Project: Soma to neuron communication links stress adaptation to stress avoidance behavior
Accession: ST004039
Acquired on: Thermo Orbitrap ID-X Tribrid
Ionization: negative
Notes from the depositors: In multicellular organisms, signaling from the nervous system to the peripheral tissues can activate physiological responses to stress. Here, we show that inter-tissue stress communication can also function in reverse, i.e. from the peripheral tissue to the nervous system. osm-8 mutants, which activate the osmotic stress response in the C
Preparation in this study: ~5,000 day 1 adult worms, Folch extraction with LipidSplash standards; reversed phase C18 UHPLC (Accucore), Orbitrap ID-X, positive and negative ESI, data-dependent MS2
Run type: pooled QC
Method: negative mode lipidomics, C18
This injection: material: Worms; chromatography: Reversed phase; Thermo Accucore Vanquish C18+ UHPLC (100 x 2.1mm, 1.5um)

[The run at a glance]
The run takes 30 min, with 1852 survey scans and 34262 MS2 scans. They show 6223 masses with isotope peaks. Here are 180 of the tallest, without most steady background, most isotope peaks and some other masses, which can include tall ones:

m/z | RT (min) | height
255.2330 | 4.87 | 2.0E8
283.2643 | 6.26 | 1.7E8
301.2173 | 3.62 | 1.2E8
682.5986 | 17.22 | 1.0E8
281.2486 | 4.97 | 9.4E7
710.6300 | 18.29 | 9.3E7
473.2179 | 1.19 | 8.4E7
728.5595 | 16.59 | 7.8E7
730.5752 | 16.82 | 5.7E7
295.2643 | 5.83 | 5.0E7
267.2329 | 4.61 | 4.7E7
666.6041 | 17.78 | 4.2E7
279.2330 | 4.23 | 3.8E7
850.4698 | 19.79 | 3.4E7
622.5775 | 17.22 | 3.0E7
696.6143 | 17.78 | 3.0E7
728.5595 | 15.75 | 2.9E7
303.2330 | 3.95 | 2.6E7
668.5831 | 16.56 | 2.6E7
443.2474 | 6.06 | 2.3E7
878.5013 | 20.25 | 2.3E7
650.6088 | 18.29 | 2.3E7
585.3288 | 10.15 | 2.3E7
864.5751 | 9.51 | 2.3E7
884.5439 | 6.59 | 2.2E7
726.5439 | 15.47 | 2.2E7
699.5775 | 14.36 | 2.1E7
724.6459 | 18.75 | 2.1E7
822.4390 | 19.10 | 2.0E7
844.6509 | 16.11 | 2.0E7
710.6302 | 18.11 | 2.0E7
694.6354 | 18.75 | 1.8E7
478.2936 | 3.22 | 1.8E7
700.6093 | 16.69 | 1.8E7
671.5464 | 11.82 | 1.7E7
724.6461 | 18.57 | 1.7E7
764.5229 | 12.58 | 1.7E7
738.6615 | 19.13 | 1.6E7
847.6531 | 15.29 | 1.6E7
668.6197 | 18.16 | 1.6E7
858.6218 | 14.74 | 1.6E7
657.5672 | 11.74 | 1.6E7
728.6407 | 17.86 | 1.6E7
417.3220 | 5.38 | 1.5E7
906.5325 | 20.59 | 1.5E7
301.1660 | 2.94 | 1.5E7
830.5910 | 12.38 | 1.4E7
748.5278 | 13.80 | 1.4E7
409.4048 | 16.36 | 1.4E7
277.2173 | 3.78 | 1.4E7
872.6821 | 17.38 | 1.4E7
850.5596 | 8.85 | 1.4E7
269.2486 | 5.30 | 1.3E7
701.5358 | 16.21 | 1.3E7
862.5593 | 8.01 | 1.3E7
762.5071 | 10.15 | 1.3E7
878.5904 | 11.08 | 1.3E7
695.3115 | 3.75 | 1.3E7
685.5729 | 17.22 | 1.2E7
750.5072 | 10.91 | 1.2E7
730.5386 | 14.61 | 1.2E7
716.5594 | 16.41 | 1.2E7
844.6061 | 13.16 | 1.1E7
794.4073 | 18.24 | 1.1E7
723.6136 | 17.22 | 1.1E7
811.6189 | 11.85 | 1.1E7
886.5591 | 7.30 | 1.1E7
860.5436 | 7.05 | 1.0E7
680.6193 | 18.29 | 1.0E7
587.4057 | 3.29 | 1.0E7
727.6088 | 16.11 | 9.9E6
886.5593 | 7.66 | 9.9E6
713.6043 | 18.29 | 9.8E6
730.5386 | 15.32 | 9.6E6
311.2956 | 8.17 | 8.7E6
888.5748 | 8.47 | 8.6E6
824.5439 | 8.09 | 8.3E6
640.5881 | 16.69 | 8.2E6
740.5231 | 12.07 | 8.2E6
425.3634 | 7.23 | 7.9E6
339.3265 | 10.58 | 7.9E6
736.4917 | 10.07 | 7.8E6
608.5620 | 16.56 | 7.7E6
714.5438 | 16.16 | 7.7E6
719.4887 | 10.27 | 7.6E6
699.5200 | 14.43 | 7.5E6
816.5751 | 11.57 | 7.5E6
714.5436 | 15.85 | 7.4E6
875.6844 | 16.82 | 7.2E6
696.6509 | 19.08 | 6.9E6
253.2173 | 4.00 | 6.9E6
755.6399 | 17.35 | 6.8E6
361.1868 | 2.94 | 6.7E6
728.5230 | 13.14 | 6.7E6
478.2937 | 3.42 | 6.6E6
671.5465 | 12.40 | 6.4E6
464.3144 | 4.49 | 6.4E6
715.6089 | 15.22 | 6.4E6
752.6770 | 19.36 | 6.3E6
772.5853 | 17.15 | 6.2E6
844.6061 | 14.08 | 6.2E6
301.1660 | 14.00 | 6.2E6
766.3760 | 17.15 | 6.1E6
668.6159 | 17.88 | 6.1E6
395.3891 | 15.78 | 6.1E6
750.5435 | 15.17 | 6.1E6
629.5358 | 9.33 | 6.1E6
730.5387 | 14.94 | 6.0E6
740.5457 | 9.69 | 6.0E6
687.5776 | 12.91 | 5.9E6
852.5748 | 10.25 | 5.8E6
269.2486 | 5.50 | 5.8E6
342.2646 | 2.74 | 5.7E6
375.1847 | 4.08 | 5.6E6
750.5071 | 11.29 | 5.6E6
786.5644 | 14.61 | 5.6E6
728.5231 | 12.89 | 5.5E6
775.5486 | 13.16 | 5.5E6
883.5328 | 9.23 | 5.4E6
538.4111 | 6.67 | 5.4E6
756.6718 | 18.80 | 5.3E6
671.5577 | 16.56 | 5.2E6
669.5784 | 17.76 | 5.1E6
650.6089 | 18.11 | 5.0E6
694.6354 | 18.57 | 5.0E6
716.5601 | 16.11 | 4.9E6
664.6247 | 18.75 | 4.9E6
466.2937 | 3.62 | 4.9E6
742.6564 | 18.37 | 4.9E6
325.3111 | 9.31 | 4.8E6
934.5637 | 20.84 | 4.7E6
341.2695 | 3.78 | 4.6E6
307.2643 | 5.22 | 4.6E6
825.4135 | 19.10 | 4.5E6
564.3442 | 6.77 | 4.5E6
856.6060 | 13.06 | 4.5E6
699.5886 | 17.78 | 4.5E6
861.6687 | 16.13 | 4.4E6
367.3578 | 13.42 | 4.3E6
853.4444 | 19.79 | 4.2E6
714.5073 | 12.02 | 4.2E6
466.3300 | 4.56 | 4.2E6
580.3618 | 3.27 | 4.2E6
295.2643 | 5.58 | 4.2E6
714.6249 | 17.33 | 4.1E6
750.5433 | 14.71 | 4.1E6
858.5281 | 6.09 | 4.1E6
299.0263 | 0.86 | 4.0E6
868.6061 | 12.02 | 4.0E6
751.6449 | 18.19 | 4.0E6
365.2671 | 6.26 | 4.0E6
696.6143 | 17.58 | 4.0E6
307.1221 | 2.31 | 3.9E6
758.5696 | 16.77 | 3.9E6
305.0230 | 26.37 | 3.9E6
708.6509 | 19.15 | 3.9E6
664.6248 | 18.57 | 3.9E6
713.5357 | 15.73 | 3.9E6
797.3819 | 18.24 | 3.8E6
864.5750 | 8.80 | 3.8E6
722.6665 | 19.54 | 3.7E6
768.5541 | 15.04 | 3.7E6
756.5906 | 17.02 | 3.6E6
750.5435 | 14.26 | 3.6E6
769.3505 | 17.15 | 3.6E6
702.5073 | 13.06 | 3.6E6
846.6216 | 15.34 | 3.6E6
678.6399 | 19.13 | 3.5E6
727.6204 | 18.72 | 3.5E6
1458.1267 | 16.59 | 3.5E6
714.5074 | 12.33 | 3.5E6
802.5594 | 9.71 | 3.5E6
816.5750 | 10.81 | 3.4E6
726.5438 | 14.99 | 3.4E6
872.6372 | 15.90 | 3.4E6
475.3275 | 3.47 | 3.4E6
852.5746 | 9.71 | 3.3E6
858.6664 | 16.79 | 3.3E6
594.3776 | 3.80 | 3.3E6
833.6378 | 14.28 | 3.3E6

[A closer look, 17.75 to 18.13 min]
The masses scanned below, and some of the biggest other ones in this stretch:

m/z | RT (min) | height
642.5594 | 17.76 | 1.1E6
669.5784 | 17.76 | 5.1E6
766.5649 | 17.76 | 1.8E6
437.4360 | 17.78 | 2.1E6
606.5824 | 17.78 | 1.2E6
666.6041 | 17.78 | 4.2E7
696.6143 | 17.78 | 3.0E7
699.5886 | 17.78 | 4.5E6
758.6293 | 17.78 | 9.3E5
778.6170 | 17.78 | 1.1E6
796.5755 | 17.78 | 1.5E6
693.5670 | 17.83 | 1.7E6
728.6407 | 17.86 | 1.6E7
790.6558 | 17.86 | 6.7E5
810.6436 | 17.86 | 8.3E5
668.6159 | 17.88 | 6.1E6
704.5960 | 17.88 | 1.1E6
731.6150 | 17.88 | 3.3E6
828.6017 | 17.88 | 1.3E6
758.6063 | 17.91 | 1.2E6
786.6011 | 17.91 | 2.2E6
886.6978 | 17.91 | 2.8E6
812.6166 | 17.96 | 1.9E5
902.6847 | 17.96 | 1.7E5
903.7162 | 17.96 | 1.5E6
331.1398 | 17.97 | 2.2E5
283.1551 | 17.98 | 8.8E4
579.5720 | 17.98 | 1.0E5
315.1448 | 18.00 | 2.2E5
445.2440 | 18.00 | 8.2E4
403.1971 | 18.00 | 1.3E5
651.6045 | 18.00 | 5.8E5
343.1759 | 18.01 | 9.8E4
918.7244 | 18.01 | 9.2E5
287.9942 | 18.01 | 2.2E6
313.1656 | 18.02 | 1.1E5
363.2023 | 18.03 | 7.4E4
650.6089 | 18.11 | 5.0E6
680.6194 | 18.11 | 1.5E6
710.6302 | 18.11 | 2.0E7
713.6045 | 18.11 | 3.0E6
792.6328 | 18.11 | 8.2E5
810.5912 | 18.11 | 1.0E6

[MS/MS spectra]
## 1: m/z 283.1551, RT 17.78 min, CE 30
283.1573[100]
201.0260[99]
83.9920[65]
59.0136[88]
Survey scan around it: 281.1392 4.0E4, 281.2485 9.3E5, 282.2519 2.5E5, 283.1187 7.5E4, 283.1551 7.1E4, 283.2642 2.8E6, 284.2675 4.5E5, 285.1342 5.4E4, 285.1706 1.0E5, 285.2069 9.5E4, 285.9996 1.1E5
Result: Composition C15H23O5-; not identified further. This scan alone may not settle the call. The spectrum may be mixed.

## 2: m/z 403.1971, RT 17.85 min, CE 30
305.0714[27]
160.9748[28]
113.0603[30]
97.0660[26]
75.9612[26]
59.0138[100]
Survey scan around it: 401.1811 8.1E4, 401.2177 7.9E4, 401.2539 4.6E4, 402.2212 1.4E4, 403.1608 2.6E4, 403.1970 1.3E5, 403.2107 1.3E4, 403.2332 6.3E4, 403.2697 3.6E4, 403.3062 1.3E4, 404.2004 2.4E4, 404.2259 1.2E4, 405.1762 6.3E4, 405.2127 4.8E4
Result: Composition C19H31O9-; not identified further.
Peak formulas, by exact mass: 113.0603: C6H9O2- | 97.0660: C6H9O- | 59.0138: C2H3O2-

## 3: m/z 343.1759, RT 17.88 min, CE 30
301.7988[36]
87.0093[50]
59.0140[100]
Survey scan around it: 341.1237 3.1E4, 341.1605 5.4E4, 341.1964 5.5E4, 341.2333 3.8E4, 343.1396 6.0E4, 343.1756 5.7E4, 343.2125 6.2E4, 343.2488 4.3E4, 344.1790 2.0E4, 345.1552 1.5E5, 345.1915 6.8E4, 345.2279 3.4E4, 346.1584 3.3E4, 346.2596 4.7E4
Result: Composition C17H27O7-; not identified further.
Peak formulas, by exact mass: 87.0093: C3H3O3- | 59.0140: C2H3O2-

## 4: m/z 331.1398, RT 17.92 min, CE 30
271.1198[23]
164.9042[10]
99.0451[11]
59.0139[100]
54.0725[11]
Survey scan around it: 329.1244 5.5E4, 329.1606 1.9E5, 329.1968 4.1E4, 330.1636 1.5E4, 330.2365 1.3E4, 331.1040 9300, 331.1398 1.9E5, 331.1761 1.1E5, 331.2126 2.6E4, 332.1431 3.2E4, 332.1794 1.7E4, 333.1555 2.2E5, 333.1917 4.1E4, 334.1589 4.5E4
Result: Composition C15H23O8-; not identified further.
Peak formulas, by exact mass: 99.0451: C5H7O2- | 59.0139: C2H3O2-

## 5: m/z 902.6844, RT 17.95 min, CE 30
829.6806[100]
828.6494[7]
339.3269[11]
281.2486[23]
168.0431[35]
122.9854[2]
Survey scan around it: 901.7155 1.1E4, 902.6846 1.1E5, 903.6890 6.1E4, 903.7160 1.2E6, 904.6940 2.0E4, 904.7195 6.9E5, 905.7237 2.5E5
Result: Lipid: PC 18:1_22:0 (C48H94NO8P, [M+CH3COO]-).
Peak formulas, by exact mass: 828.6494: C47H91NO8P- | 339.3269: C22H43O2- | 281.2486: C18H33O2- | 168.0431: C4H11NO4P-

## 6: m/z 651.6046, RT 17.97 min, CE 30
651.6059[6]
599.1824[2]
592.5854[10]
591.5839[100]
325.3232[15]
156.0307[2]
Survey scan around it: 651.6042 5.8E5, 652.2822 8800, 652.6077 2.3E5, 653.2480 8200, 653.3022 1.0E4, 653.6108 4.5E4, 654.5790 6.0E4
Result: C40H79N2O4-; most likely C38H76N2O2 as [M+CH3COO]-. No structure assigned.
Chance of each structure for C38H76N2O2 [M+CH3COO]-: CCCCCCCCCCCCCCCCCC(=O)NCCNC(=O)CCCCCCCCCCCCCCCCC, p=0.31 | other, p=0.69
Peak formulas, by exact mass: 651.6059: C40H79N2O4- (precursor) | 591.5839: C38H75N2O2- | 325.3232: C20H41N2O-

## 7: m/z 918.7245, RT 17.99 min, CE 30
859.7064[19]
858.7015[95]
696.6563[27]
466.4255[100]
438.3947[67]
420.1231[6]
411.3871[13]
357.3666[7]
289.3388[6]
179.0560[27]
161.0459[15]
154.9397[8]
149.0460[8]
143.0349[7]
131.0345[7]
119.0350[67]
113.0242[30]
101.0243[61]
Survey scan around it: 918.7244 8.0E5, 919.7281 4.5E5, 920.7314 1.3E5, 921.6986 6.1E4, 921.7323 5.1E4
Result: C51H100NO12-; most likely C49H97NO10 as [M+CH3COO]-. No structure assigned.
Peak formulas, by exact mass: 858.7015: C49H96NO10- | 466.4255: C29H56NO3- | 438.3947: C27H52NO3- | 411.3871: C29H49N-• | 179.0560: C6H11O6- | 161.0459: C6H9O5- | 149.0460: C5H9O5- | 143.0349: C6H7O4- | 131.0345: C5H7O4- | 119.0350: C4H7O4- | 113.0242: C5H5O3- | 101.0243: C4H5O3-

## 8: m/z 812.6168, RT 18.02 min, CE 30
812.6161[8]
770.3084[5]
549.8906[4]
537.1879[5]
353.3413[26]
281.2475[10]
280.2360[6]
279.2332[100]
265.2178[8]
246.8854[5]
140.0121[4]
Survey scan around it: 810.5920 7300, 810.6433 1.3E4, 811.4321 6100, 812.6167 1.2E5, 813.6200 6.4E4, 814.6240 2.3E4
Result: phosphatidylethanolamine; PE 18:2_23:0; C46H88NO8P; [M-H]-.
Peak formulas, by exact mass: 812.6161: C46H87NO8P- (precursor) | 279.2332: C18H31O2- | 265.2178: C17H29O2- | 140.0121: C2H7NO4P-

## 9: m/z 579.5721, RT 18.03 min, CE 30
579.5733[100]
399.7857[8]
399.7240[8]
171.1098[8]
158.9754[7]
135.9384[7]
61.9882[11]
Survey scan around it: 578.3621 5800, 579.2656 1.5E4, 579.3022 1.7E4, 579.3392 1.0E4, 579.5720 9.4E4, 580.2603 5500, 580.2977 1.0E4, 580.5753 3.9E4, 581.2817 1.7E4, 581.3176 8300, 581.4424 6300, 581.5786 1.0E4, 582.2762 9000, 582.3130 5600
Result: Reads as inorganic or metal-containing ion.

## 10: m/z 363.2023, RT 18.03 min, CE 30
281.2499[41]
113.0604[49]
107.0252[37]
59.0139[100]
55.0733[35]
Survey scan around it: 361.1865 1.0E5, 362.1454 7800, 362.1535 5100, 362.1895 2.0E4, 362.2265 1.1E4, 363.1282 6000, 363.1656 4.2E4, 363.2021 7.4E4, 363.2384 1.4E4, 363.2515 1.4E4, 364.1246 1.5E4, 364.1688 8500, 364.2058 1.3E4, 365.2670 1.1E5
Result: Best ion formula, uncertain: C17H31O8-. The spectrum may be mixed.
Peak formulas, by exact mass: 113.0604: C6H9O2- | 59.0139: C2H3O2-

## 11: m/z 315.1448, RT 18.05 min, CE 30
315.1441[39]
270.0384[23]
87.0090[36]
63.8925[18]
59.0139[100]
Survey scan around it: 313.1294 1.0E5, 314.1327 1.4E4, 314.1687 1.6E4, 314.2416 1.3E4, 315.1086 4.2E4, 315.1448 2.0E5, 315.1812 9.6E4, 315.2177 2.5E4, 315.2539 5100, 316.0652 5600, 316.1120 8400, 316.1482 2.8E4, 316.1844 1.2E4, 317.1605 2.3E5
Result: Best ion formula, uncertain: C15H23O7-.
Peak formulas, by exact mass: 315.1441: C15H23O7- (precursor) | 87.0090: C3H3O3- | 59.0139: C2H3O2-

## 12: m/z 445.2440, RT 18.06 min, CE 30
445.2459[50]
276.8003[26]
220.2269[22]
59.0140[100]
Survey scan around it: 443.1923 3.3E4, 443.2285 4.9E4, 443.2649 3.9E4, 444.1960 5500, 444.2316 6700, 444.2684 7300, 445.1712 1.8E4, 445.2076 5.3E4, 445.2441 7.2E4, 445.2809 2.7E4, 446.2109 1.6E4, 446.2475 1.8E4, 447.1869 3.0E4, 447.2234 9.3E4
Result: Best ion formula, uncertain: C22H37O9-. This scan alone may not settle the call. The spectrum may be mixed.
Peak formulas, by exact mass: 445.2459: C22H37O9- (precursor) | 59.0140: C2H3O2-

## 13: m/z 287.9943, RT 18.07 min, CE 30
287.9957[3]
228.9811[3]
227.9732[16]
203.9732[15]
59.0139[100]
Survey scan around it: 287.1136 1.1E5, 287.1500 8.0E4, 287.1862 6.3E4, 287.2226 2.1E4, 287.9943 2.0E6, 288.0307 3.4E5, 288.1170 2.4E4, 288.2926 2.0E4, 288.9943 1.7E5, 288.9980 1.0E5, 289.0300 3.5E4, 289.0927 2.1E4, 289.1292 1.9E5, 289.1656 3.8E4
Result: Neutral losses: C2H4O2 to 227.9732. Formula candidates: C8H8N3O5P2- 0.62; C6H11NO8PS- 0.28. The first would be C8H9N3O5P2 as [M-H]-. Under C8H8N3O5P2-: fragments: 227.9732 C6H4N3O3P2-, 203.9732 C4H4N3O3P2-, 59.0139 C2H3O2-. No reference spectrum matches.

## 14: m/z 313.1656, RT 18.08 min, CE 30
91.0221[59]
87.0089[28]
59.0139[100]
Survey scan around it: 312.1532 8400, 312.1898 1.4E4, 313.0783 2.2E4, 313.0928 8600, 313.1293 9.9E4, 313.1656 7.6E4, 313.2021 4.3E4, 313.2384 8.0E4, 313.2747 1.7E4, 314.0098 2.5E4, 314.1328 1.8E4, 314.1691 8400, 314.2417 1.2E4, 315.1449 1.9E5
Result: Best ion formula, uncertain: C16H25O6-. This scan alone may not settle the call. The spectrum may be mixed.
Peak formulas, by exact mass: 87.0089: C3H3O3- | 59.0139: C2H3O2-

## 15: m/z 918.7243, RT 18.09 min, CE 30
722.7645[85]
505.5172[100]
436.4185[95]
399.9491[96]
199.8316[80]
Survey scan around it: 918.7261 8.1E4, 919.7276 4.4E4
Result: Best ion formula, uncertain: C51H100NO12-. This scan alone may not settle the call. Much of the strong signal is not assigned to this ion.

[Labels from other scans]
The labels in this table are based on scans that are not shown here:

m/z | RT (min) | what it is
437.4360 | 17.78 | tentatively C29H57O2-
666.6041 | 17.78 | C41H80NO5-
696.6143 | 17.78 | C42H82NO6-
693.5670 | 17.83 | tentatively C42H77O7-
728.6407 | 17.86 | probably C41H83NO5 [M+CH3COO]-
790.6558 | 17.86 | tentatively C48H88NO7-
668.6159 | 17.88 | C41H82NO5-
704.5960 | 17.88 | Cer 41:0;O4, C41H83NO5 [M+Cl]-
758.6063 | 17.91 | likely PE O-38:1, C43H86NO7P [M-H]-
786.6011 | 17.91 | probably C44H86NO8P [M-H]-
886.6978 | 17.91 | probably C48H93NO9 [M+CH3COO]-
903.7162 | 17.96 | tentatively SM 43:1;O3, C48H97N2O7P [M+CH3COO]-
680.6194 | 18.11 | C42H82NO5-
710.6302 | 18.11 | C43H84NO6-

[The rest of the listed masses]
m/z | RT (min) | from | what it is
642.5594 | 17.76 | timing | probably [M+Cl]- of the molecule that gives 666.6041 (C39H77NO3)
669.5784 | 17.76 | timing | probably [M+NO3]- of the molecule that gives 666.6041 (C39H77NO3)
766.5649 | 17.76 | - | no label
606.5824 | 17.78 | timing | probably [M-H]- of the molecule that gives 666.6041 (C39H77NO3)
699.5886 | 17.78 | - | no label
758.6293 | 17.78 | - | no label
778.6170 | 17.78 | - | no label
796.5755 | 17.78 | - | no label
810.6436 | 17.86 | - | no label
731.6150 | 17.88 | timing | probably [M+NO3]- of the molecule that gives 704.5960 (Cer 41:0;O4)
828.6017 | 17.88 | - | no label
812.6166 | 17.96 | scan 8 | PE 18:2_23:0, C46H88NO8P [M-H]-
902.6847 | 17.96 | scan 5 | PC 18:1_22:0, C48H94NO8P [M+CH3COO]-
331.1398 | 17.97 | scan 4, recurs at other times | C15H23O8- (perhaps background, or a peak's tail)
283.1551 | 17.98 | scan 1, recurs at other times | probably C15H23O5- (the spectrum may be mixed) (perhaps background, or a peak's tail)
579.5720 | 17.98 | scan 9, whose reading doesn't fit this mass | no label
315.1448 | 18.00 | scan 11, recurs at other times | tentatively C15H23O7- (perhaps background, or a peak's tail)
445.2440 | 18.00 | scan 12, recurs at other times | tentatively C22H37O9- (the spectrum may be mixed) (perhaps background, or a peak's tail)
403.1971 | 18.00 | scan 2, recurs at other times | C19H31O9- (perhaps background, or a peak's tail)
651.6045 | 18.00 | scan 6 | probably C38H76N2O2 [M+CH3COO]-
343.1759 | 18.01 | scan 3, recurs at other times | C17H27O7- (perhaps background, or a peak's tail)
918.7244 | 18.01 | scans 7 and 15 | probably C49H97NO10 [M+CH3COO]-
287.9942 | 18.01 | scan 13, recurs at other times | no label (perhaps background, or a peak's tail)
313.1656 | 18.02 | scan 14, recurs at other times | tentatively C16H25O6- (the spectrum may be mixed) (perhaps background, or a peak's tail)
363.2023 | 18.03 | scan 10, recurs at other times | tentatively C17H31O8- (the spectrum may be mixed) (perhaps background, or a peak's tail)
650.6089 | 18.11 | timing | probably [M-H]- of the molecule that gives 710.6302 (C41H81NO4)
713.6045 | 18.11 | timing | probably [M+NO3]- of the molecule that gives 710.6302 (C41H81NO4)
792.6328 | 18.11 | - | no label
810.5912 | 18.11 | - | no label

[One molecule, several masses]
- At 17.78 min, 4 masses probably come from one molecule, C39H77NO3: 666.6041 [M+CH3COO]-, 606.5824 [M-H]-, 642.5594 [M+Cl]- and 669.5784 [M+NO3]-.
- At 17.88 min, 2 masses probably come from one molecule, Cer 41:0;O4 (C41H83NO5): 704.5960 [M+Cl]- and 731.6150 [M+NO3]-.
- At 18.11 min, 3 masses probably come from one molecule, C41H81NO4: 710.6302 [M+CH3COO]-, 650.6089 [M-H]- and 713.6045 [M+NO3]-.